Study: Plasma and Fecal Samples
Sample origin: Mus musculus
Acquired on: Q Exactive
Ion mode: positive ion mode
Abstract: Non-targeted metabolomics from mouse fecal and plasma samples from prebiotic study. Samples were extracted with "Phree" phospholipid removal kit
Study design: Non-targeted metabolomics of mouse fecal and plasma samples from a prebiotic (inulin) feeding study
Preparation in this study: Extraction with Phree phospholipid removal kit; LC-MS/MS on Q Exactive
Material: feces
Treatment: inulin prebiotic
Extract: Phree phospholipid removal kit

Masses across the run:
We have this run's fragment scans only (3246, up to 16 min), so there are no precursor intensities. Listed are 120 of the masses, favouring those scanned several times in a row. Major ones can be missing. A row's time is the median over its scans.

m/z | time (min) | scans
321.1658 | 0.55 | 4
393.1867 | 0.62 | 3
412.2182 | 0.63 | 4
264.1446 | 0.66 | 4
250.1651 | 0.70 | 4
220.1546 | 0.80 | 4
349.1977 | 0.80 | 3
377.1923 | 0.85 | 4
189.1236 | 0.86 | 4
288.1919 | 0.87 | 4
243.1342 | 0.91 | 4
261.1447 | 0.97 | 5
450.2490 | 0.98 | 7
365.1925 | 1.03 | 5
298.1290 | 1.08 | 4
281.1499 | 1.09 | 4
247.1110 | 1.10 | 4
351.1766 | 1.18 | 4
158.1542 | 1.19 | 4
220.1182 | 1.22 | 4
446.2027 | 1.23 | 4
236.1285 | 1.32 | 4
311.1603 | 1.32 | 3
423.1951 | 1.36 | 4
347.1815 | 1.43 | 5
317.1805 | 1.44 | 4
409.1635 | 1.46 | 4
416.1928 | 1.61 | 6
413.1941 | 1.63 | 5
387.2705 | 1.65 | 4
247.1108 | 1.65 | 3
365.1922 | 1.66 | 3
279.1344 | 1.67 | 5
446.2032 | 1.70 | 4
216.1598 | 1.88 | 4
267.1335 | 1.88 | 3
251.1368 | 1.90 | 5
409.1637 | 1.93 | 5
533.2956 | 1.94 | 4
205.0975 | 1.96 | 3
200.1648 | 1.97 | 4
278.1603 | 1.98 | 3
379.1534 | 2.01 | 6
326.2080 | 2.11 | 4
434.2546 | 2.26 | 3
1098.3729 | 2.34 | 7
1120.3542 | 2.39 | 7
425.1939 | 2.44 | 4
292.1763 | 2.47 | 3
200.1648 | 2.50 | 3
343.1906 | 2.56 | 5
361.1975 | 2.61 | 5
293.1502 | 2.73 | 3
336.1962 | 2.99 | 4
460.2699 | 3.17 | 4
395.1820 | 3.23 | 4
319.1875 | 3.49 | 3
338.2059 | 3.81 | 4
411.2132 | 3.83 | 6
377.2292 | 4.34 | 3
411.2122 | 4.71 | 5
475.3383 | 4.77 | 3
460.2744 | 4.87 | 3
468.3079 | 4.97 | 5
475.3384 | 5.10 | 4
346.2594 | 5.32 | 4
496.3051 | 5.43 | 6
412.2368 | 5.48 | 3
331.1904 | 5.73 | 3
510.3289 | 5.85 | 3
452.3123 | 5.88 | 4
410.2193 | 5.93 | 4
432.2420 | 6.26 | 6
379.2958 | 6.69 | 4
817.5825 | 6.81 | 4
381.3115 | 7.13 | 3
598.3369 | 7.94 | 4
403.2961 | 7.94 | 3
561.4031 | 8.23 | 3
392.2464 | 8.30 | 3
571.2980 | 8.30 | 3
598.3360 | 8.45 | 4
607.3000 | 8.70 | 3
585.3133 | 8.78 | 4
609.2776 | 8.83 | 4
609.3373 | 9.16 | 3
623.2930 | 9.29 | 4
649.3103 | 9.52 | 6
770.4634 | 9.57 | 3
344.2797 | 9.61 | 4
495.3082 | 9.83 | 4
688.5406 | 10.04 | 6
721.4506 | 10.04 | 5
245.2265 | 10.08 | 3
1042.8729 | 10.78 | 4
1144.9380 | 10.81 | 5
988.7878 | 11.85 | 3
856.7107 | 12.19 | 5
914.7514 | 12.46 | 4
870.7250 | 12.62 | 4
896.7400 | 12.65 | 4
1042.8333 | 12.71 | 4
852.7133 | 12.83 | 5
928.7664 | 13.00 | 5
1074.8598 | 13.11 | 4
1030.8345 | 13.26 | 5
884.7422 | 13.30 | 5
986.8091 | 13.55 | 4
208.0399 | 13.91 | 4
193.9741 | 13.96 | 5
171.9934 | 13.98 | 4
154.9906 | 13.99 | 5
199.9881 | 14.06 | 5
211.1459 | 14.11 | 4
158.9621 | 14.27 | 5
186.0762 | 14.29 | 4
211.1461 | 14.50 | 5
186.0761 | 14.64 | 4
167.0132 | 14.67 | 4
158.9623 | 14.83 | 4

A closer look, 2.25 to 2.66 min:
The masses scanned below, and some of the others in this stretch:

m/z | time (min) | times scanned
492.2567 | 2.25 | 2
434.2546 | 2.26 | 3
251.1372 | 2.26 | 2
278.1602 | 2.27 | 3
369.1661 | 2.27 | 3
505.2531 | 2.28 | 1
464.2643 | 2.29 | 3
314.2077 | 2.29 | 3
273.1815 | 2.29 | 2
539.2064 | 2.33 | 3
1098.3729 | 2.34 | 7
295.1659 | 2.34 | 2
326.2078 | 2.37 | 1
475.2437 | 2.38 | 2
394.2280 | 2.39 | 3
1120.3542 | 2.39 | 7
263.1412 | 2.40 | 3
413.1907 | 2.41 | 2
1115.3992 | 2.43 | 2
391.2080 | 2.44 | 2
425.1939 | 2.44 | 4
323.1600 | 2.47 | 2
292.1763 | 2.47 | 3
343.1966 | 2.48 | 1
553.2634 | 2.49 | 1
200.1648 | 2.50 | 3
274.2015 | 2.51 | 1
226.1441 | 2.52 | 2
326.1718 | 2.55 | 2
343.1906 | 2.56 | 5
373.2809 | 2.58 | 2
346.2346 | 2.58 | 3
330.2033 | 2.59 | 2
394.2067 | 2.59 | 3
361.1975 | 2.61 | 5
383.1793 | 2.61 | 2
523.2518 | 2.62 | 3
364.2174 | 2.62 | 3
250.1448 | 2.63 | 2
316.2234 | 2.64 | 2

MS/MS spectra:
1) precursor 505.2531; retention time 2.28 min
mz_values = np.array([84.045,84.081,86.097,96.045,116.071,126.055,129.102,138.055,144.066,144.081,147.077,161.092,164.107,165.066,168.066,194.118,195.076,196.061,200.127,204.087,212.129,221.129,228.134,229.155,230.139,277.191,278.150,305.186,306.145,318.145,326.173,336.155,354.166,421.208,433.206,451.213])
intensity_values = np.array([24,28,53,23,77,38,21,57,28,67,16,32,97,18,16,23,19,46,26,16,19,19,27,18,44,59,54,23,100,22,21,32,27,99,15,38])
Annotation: Tentative composition C21H37N4O10+.
Peaks:
- 354.166 C16H24N3O6+ (C5H13NO4 lost)
- 326.173 C15H24N3O5+ (C6H13NO5 lost)
- 305.186 C17H25N2O3+
- 278.150 C14H20N3O3+
- 277.191 C16H25N2O2+
- 230.139 C11H20NO4+
- 229.155 C11H21N2O3+
- 228.134 C10H18N3O3+
- 221.129 C12H17N2O2+
- 212.129 C11H18NO3+
- 204.087 C8H14NO5+
- 196.061 C9H10NO4+
- 195.076 C9H11N2O3+
- 194.118 C11H16NO2+
- 168.066 C8H10NO3+
- 165.066 C8H9N2O2+
- 164.107 C10H14NO+
- 161.092 C6H13N2O3+
- 147.077 C5H11N2O3+
- 144.081 C10H10N+
- 144.066 C6H10NO3+
- 138.055 C7H8NO2+
- 129.102 C6H13N2O+
- 126.055 C6H8NO2+
- 116.071 C5H10NO2+
- 96.045 C5H6NO+
- 86.097 C5H12N+
- 84.081 C5H10N+
- 84.045 C4H6NO+

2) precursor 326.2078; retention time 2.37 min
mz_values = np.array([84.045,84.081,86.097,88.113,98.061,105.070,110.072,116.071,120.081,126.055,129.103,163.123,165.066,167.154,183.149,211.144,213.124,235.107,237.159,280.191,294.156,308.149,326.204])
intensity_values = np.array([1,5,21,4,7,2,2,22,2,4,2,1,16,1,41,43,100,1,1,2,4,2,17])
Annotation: Likely formula C16H27N3O4 ([M+H]+, ion C16H28N3O4+).
Structure candidates for C16H27N3O4 [M+H]+, most likely first:
- 47% Ile-Pro-Pro, CCC(C)C(N)C(=O)N1CCCC1C(=O)N1CCCC1C(=O)O
- 32% Leu-Pro-Pro, CC(C)CC(N)C(=O)N1CCCC1C(=O)N1CCCC1C(=O)O
- 21% other
Peaks:
- 326.204 precursor
- 213.124 C10H17N2O3+ (C6H11NO lost)
- 211.144 C11H19N2O2+ (C5H9NO2 lost)
- 183.149 C10H19N2O+ (C6H9NO3 lost)
- 165.066 C8H9N2O2+ (C8H19NO2 lost)
- 126.055 C6H8NO2+
- 116.071 C5H10NO2+
- 98.061 C5H8NO+
- 86.097 C5H12N+
- 84.081 C5H10N+

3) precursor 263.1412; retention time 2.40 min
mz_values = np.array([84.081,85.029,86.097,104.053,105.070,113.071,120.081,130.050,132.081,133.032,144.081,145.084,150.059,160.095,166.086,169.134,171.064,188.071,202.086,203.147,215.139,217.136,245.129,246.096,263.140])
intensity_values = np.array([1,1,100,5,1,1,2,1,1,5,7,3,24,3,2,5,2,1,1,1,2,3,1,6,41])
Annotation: The ion is C11H23N2O3S+. Likely class: Carboxylic acids and derivatives.
Peaks:
- 169.134 C9H17N2O+ (C2H6O2S lost)
- 150.059 C5H12NO2S+ (C6H11NO lost)
- 144.081 C10H10N+
- 133.032 C5H9O2S+ (C6H14N2O lost)
- 104.053 C4H10NS+ (C7H13NO3 lost)
- 86.097 C5H12N+ (C6H11NO3S lost)

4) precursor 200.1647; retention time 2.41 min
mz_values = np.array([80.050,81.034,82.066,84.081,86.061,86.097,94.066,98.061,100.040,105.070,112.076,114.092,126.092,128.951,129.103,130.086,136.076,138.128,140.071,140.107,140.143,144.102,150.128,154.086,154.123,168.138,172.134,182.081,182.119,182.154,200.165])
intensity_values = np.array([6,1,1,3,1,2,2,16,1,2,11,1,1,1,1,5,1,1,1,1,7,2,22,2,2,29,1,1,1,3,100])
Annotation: The ion is C11H22NO2+.
Peaks:
- 200.165 precursor
- 182.154 C11H20NO+ (H2O lost)
- 168.138 C10H18NO+ (CH4O lost)
- 154.123 C9H16NO+ (C2H6O lost)
- 150.128 C10H16N+
- 144.102 C7H14NO2+ (C4H8 lost)
- 140.143 C9H18N+ (C2H4O2 lost)
- 130.086 C6H12NO2+ (C5H10 lost)
- 112.076 C6H10NO+ (C5H12O lost)
- 105.070 C8H9+
- 98.061 C5H8NO+ (C6H14O lost)
- 94.066 C6H8N+
- 86.097 C5H12N+ (C6H10O2 lost)
- 84.081 C5H10N+ (C6H12O2 lost)
- 80.050 C5H6N+

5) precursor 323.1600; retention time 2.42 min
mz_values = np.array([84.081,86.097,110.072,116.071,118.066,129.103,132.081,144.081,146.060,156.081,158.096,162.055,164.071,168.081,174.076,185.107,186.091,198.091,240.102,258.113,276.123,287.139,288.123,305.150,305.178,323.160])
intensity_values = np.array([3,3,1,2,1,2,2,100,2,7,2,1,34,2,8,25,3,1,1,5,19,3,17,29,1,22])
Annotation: Likely formula C16H22N2O5 ([M+H]+, ion C16H23N2O5+).
Structure candidates for C16H22N2O5 [M+H]+, most likely first:
- 7% OCC1OC(O)C(NCCc2c[nH]c3ccccc23)C(O)C1O (in silico)
- 6% NCCc1cn(C2OC(CO)C(O)C(O)C2O)c2ccccc12
- 3% OCC1OC(NCCc2c[nH]c3ccccc23)C(O)C(O)C1O (in silico)
- 84% other
Peaks:
- 323.160 precursor
- 305.150 C16H21N2O4+ (H2O lost)
- 288.123 C16H18NO4+ (H2O + NH3 lost)
- 276.123 C15H18NO4+ (CH5NO lost)
- 258.113 C15H16NO3+
- 185.107 C12H13N2+ (C4H10O5 lost)
- 174.076 C7H12NO4+ (C9H11NO lost)
- 164.071 C9H10NO2+ (C7H13NO3 lost)
- 156.081 C11H10N+ (C5H13NO5 lost)
- 144.081 C10H10N+ (C6H13NO5 lost)

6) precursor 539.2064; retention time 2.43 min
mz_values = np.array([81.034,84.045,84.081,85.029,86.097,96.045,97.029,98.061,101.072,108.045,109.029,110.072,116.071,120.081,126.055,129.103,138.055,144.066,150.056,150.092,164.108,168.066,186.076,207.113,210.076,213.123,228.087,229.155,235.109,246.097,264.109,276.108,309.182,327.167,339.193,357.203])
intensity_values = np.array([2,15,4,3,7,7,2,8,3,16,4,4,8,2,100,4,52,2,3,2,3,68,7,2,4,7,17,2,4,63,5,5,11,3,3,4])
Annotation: [M+H]+ of C21H34N2O14. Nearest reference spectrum (DAG)(NAM)-None, CC(=O)NC1C(OC2C(CO)OC(O)C(NC(C)=O)C2OC(C)C(=O)O)OC(COC(C)=O)C(O)C1O; the fit is partial, so an isomer is as likely.
Peaks:
- 246.097 C10H16NO6+
- 228.087 C10H14NO5+
- 168.066 C8H10NO3+
- 138.055 C7H8NO2+
- 126.055 C6H8NO2+
- 108.045 C6H6NO+
- 84.045 C4H6NO+

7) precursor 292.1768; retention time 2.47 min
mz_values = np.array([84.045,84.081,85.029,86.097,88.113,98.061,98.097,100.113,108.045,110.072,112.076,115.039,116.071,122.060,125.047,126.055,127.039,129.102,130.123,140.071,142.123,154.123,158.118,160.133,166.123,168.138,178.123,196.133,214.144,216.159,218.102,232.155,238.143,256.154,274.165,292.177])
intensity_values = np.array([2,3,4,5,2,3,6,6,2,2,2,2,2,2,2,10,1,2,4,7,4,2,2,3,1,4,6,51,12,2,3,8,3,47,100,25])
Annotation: Likely formula C13H25NO6 ([M+H]+, ion C13H26NO6+).
Peaks:
- 292.177 precursor
- 274.165 C13H24NO5+ (H2O lost)
- 256.154 C13H22NO4+ (2 H2O lost)
- 232.155 C11H22NO4+ (C2H4O2 lost)
- 214.144 C11H20NO3+ (C2H6O3 lost)
- 196.133 C11H18NO2+
- 178.123 C11H16NO+
- 168.138 C10H18NO+ (C3H8O5 lost)
- 140.071 C7H10NO2+
- 130.123 C7H16NO+ (C6H10O5 lost)
- 126.055 C6H8NO2+
- 100.113 C6H14N+ (C7H12O6 lost)
- 98.097 C6H12N+ (C7H14O6 lost)
- 86.097 C5H12N+

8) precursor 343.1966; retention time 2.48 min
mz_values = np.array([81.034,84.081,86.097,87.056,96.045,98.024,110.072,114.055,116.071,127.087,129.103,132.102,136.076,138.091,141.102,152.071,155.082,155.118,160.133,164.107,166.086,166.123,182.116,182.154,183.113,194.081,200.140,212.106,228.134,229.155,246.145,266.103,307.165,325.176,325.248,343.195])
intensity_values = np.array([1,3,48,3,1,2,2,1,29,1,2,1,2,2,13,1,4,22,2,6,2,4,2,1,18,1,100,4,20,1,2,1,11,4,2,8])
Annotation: Likely formula C15H26N4O5 ([M+H]+, ion C15H27N4O5+).
Peaks:
- 343.195 precursor
- 228.134 C10H18N3O3+ (C5H9NO2 lost)
- 200.140 C9H18N3O2+ (C6H9NO3 lost)
- 183.113 C9H15N2O2+ (C6H12N2O3 lost)
- 164.107 C10H14NO+ (C5H13N3O4 lost)
- 155.118 C8H15N2O+ (C7H12N2O4 lost)
- 155.082 C7H11N2O2+ (C8H16N2O3 lost)
- 141.102 C7H13N2O+
- 116.071 C5H10NO2+
- 86.097 C5H12N+

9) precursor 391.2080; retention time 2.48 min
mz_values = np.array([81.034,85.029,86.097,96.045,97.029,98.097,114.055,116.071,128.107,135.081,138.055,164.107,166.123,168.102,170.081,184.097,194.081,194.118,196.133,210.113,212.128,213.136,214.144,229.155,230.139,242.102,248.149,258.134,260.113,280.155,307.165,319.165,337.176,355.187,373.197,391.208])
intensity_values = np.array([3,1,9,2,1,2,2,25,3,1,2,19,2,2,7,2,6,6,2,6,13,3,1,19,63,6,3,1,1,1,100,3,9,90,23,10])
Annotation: Likely formula C17H30N2O8 ([M+H]+, ion C17H31N2O8+). Likely class: Carboxylic acids and derivatives.
Structure candidates for C17H30N2O8 [M+H]+, most likely first:
- 15% CC(C)CC(NCC(=O)C(O)C(O)C(O)CO)C(=O)N1CCCC1C(=O)O (in silico)
- 85% other
Peaks:
- 391.208 precursor
- 373.197 C17H29N2O7+ (H2O lost)
- 355.187 C17H27N2O6+ (2 H2O lost)
- 337.176 C17H25N2O5+ (3 H2O lost)
- 307.165 C16H23N2O4+
- 242.102 C11H16NO5+ (C6H15NO3 lost)
- 230.139 C11H20NO4+ (C6H11NO4 lost)
- 229.155 C11H21N2O3+ (C6H10O5 lost)
- 212.128 C11H18NO3+ (C6H13NO5 lost)
- 210.113 C11H16NO3+ (C6H15NO5 lost)
- 194.118 C11H16NO2+ (C6H15NO6 lost)
- 194.081 C10H12NO3+
- 170.081 C8H12NO3+
- 164.107 C10H14NO+
- 116.071 C5H10NO2+
- 86.097 C5H12N+

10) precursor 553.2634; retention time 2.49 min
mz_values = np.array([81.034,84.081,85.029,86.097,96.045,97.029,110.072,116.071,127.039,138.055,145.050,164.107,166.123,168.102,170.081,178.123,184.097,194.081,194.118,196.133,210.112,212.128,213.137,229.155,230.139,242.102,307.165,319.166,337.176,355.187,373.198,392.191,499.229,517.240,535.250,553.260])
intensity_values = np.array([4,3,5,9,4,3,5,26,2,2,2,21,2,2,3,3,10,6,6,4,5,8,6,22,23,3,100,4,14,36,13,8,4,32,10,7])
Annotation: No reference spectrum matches. Candidate ion formulas, none certain: C30H35F2N4O4+, score 0.12. Low-mass fragments fit 116.071 C5H10NO2+, 86.097 C5H12N+.

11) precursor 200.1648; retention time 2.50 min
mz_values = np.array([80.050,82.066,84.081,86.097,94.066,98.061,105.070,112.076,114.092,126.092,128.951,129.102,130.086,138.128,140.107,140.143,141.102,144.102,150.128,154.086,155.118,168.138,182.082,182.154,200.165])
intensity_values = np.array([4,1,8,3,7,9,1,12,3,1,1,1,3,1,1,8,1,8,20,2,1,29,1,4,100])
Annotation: The ion is C11H22NO2+.
Peaks:
- 200.165 precursor
- 182.154 C11H20NO+ (H2O lost)
- 168.138 C10H18NO+ (CH4O lost)
- 150.128 C10H16N+
- 144.102 C7H14NO2+ (C4H8 lost)
- 140.143 C9H18N+ (C2H4O2 lost)
- 130.086 C6H12NO2+ (C5H10 lost)
- 114.092 C6H12NO+ (C5H10O lost)
- 112.076 C6H10NO+ (C5H12O lost)
- 105.070 C8H9+
- 98.061 C5H8NO+ (C6H14O lost)
- 94.066 C6H8N+
- 86.097 C5H12N+ (C6H10O2 lost)
- 84.081 C5H10N+ (C6H12O2 lost)
- 80.050 C5H6N+

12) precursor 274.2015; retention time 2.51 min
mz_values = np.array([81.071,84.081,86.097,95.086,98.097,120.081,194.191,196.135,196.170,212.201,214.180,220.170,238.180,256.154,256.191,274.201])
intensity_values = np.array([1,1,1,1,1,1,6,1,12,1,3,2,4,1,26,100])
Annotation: Likely formula C14H27NO4 ([M+H]+, ion C14H28NO4+).
Peaks:
- 274.201 precursor
- 256.191 C14H26NO3+ (H2O lost)
- 238.180 C14H24NO2+ (2 H2O lost)
- 220.170 C14H22NO+ (3 H2O lost)
- 214.180 C12H24NO2+ (C2H4O2 lost)
- 212.201 C13H26NO+ (CH2O3 lost)
- 196.170 C12H22NO+ (C2H6O3 lost)
- 196.135 C11H18NO2+
- 194.191 C13H24N+ (CH4O4 lost)

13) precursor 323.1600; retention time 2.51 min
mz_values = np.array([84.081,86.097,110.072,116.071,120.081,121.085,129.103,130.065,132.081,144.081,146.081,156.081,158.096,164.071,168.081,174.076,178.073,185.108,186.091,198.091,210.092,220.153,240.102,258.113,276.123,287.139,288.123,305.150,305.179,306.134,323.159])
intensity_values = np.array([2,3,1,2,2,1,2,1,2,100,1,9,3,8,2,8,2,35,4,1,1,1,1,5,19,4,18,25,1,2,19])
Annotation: Likely formula C16H22N2O5 ([M+H]+, ion C16H23N2O5+).
Structure candidates for C16H22N2O5 [M+H]+, most likely first:
- 7% OCC1OC(O)C(NCCc2c[nH]c3ccccc23)C(O)C1O (in silico)
- 6% NCCc1cn(C2OC(CO)C(O)C(O)C2O)c2ccccc12
- 3% OCC1OC(NCCc2c[nH]c3ccccc23)C(O)C(O)C1O (in silico)
- 84% other
Peaks:
- 323.159 precursor
- 305.150 C16H21N2O4+ (H2O lost)
- 288.123 C16H18NO4+ (H2O + NH3 lost)
- 276.123 C15H18NO4+ (CH5NO lost)
- 258.113 C15H16NO3+
- 186.091 C12H12NO+ (C4H11NO4 lost)
- 185.108 C12H13N2+ (C4H10O5 lost)
- 174.076 C7H12NO4+ (C9H11NO lost)
- 164.071 C9H10NO2+ (C7H13NO3 lost)
- 156.081 C11H10N+ (C5H13NO5 lost)
- 144.081 C10H10N+ (C6H13NO5 lost)

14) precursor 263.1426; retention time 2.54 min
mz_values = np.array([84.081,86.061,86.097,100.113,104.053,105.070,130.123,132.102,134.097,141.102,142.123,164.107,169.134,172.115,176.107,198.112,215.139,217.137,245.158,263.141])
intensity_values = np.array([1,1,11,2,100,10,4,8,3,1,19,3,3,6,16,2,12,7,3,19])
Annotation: The ion is C11H23N2O3S+. Likely class: Carboxylic acids and derivatives.
Peaks:
- 263.141 precursor
- 217.137 C10H21N2OS+ (CH2O2 lost)
- 215.139 C10H19N2O3+ (CH4S lost)
- 176.107 C11H14NO+
- 172.115 C9H18NS+ (C2H5NO3 lost)
- 142.123 C8H16NO+ (C3H7NO2S lost)
- 132.102 C6H14NO2+ (C5H9NOS lost)
- 105.070 C8H9+
- 104.053 C4H10NS+ (C7H13NO3 lost)
- 86.097 C5H12N+ (C6H11NO3S lost)

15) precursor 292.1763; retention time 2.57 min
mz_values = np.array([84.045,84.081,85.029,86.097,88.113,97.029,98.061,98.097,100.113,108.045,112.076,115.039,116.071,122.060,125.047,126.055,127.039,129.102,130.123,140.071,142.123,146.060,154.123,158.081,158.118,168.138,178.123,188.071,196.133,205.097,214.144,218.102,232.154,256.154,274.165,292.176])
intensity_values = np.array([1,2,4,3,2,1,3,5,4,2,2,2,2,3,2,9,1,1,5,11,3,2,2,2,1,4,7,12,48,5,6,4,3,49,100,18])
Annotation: Likely formula C13H25NO6 ([M+H]+, ion C13H26NO6+).
Peaks:
- 292.176 precursor
- 274.165 C13H24NO5+ (H2O lost)
- 256.154 C13H22NO4+ (2 H2O lost)
- 214.144 C11H20NO3+ (C2H6O3 lost)
- 196.133 C11H18NO2+
- 178.123 C11H16NO+
- 168.138 C10H18NO+ (C3H8O5 lost)
- 140.071 C7H10NO2+
- 130.123 C7H16NO+ (C6H10O5 lost)
- 126.055 C6H8NO2+
- 100.113 C6H14N+ (C7H12O6 lost)
- 98.097 C6H12N+ (C7H14O6 lost)

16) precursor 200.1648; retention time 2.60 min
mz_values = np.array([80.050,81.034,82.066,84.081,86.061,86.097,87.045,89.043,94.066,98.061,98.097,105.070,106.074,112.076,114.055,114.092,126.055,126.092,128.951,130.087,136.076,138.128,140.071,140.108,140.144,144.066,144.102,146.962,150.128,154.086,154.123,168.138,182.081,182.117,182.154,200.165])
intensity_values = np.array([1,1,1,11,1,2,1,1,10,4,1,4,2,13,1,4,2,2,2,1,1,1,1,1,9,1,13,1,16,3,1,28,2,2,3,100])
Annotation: The ion is C11H22NO2+.
Peaks:
- 200.165 precursor
- 182.154 C11H20NO+ (H2O lost)
- 168.138 C10H18NO+ (CH4O lost)
- 150.128 C10H16N+
- 144.102 C7H14NO2+ (C4H8 lost)
- 140.144 C9H18N+ (C2H4O2 lost)
- 126.092 C7H12NO+ (C4H10O lost)
- 114.092 C6H12NO+ (C5H10O lost)
- 112.076 C6H10NO+ (C5H12O lost)
- 105.070 C8H9+
- 98.061 C5H8NO+ (C6H14O lost)
- 94.066 C6H8N+
- 86.097 C5H12N+ (C6H10O2 lost)
- 84.081 C5H10N+ (C6H12O2 lost)
- 80.050 C5H6N+

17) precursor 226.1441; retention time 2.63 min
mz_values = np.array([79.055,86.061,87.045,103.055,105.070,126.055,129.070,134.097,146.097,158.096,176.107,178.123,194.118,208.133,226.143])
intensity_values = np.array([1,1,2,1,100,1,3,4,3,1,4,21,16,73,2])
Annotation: Likely formula C12H19NO3 ([M+H]+, ion C12H20NO3+). Likely class: Benzene and substituted derivatives.
Peaks:
- 226.143 precursor
- 208.133 C12H18NO2+ (H2O lost)
- 194.118 C11H16NO2+ (CH4O lost)
- 178.123 C11H16NO+ (CH4O2 lost)
- 176.107 C11H14NO+
- 105.070 C8H9+ (C4H11NO3 lost)

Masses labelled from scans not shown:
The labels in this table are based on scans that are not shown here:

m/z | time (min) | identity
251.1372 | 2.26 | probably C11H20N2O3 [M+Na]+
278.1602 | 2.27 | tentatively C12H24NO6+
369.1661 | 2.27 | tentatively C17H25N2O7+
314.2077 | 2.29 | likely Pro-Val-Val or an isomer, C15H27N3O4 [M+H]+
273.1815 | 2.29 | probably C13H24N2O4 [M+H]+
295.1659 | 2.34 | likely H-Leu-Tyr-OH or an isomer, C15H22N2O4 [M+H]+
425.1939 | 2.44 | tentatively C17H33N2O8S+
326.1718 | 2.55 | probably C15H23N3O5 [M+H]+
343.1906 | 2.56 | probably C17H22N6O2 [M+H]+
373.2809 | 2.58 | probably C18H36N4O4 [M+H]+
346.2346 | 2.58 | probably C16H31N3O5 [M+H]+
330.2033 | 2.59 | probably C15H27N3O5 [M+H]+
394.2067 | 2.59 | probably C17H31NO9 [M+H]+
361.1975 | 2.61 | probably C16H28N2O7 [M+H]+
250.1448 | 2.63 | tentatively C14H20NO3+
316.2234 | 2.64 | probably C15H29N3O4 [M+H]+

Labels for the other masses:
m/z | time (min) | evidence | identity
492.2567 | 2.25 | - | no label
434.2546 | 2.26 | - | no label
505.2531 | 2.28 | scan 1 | tentatively C21H37N4O10+
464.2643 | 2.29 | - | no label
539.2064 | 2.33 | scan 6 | tentatively (DAG)(NAM)-None or an isomer, C21H34N2O14 [M+H]+
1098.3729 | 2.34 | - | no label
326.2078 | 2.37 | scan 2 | probably C16H27N3O4 [M+H]+
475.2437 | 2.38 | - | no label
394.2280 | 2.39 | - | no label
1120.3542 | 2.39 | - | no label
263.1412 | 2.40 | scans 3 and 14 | C11H23N2O3S+
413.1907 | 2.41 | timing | probably [M+Na]+ of the molecule that gives 391.2080 (C17H30N2O8)
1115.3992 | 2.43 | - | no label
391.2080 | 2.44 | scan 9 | probably C17H30N2O8 [M+H]+
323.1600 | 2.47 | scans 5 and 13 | probably C16H22N2O5 [M+H]+
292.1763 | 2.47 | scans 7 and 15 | probably C13H25NO6 [M+H]+
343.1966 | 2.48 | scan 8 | probably C15H26N4O5 [M+H]+
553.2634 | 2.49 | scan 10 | no label
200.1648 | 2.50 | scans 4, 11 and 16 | C11H22NO2+
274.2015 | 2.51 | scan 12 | probably C14H27NO4 [M+H]+
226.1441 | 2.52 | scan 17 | probably C12H19NO3 [M+H]+
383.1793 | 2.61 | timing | probably [M+Na]+ of the molecule that gives 361.1975 (C16H28N2O7)
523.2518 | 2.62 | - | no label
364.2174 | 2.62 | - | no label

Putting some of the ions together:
- At 2.44 min, 2 masses probably come from one molecule, C17H30N2O8: 391.2080 [M+H]+ and 413.1907 [M+Na]+.
- At 2.61 min, 2 masses probably come from one molecule, C16H28N2O7: 361.1975 [M+H]+ and 383.1793 [M+Na]+.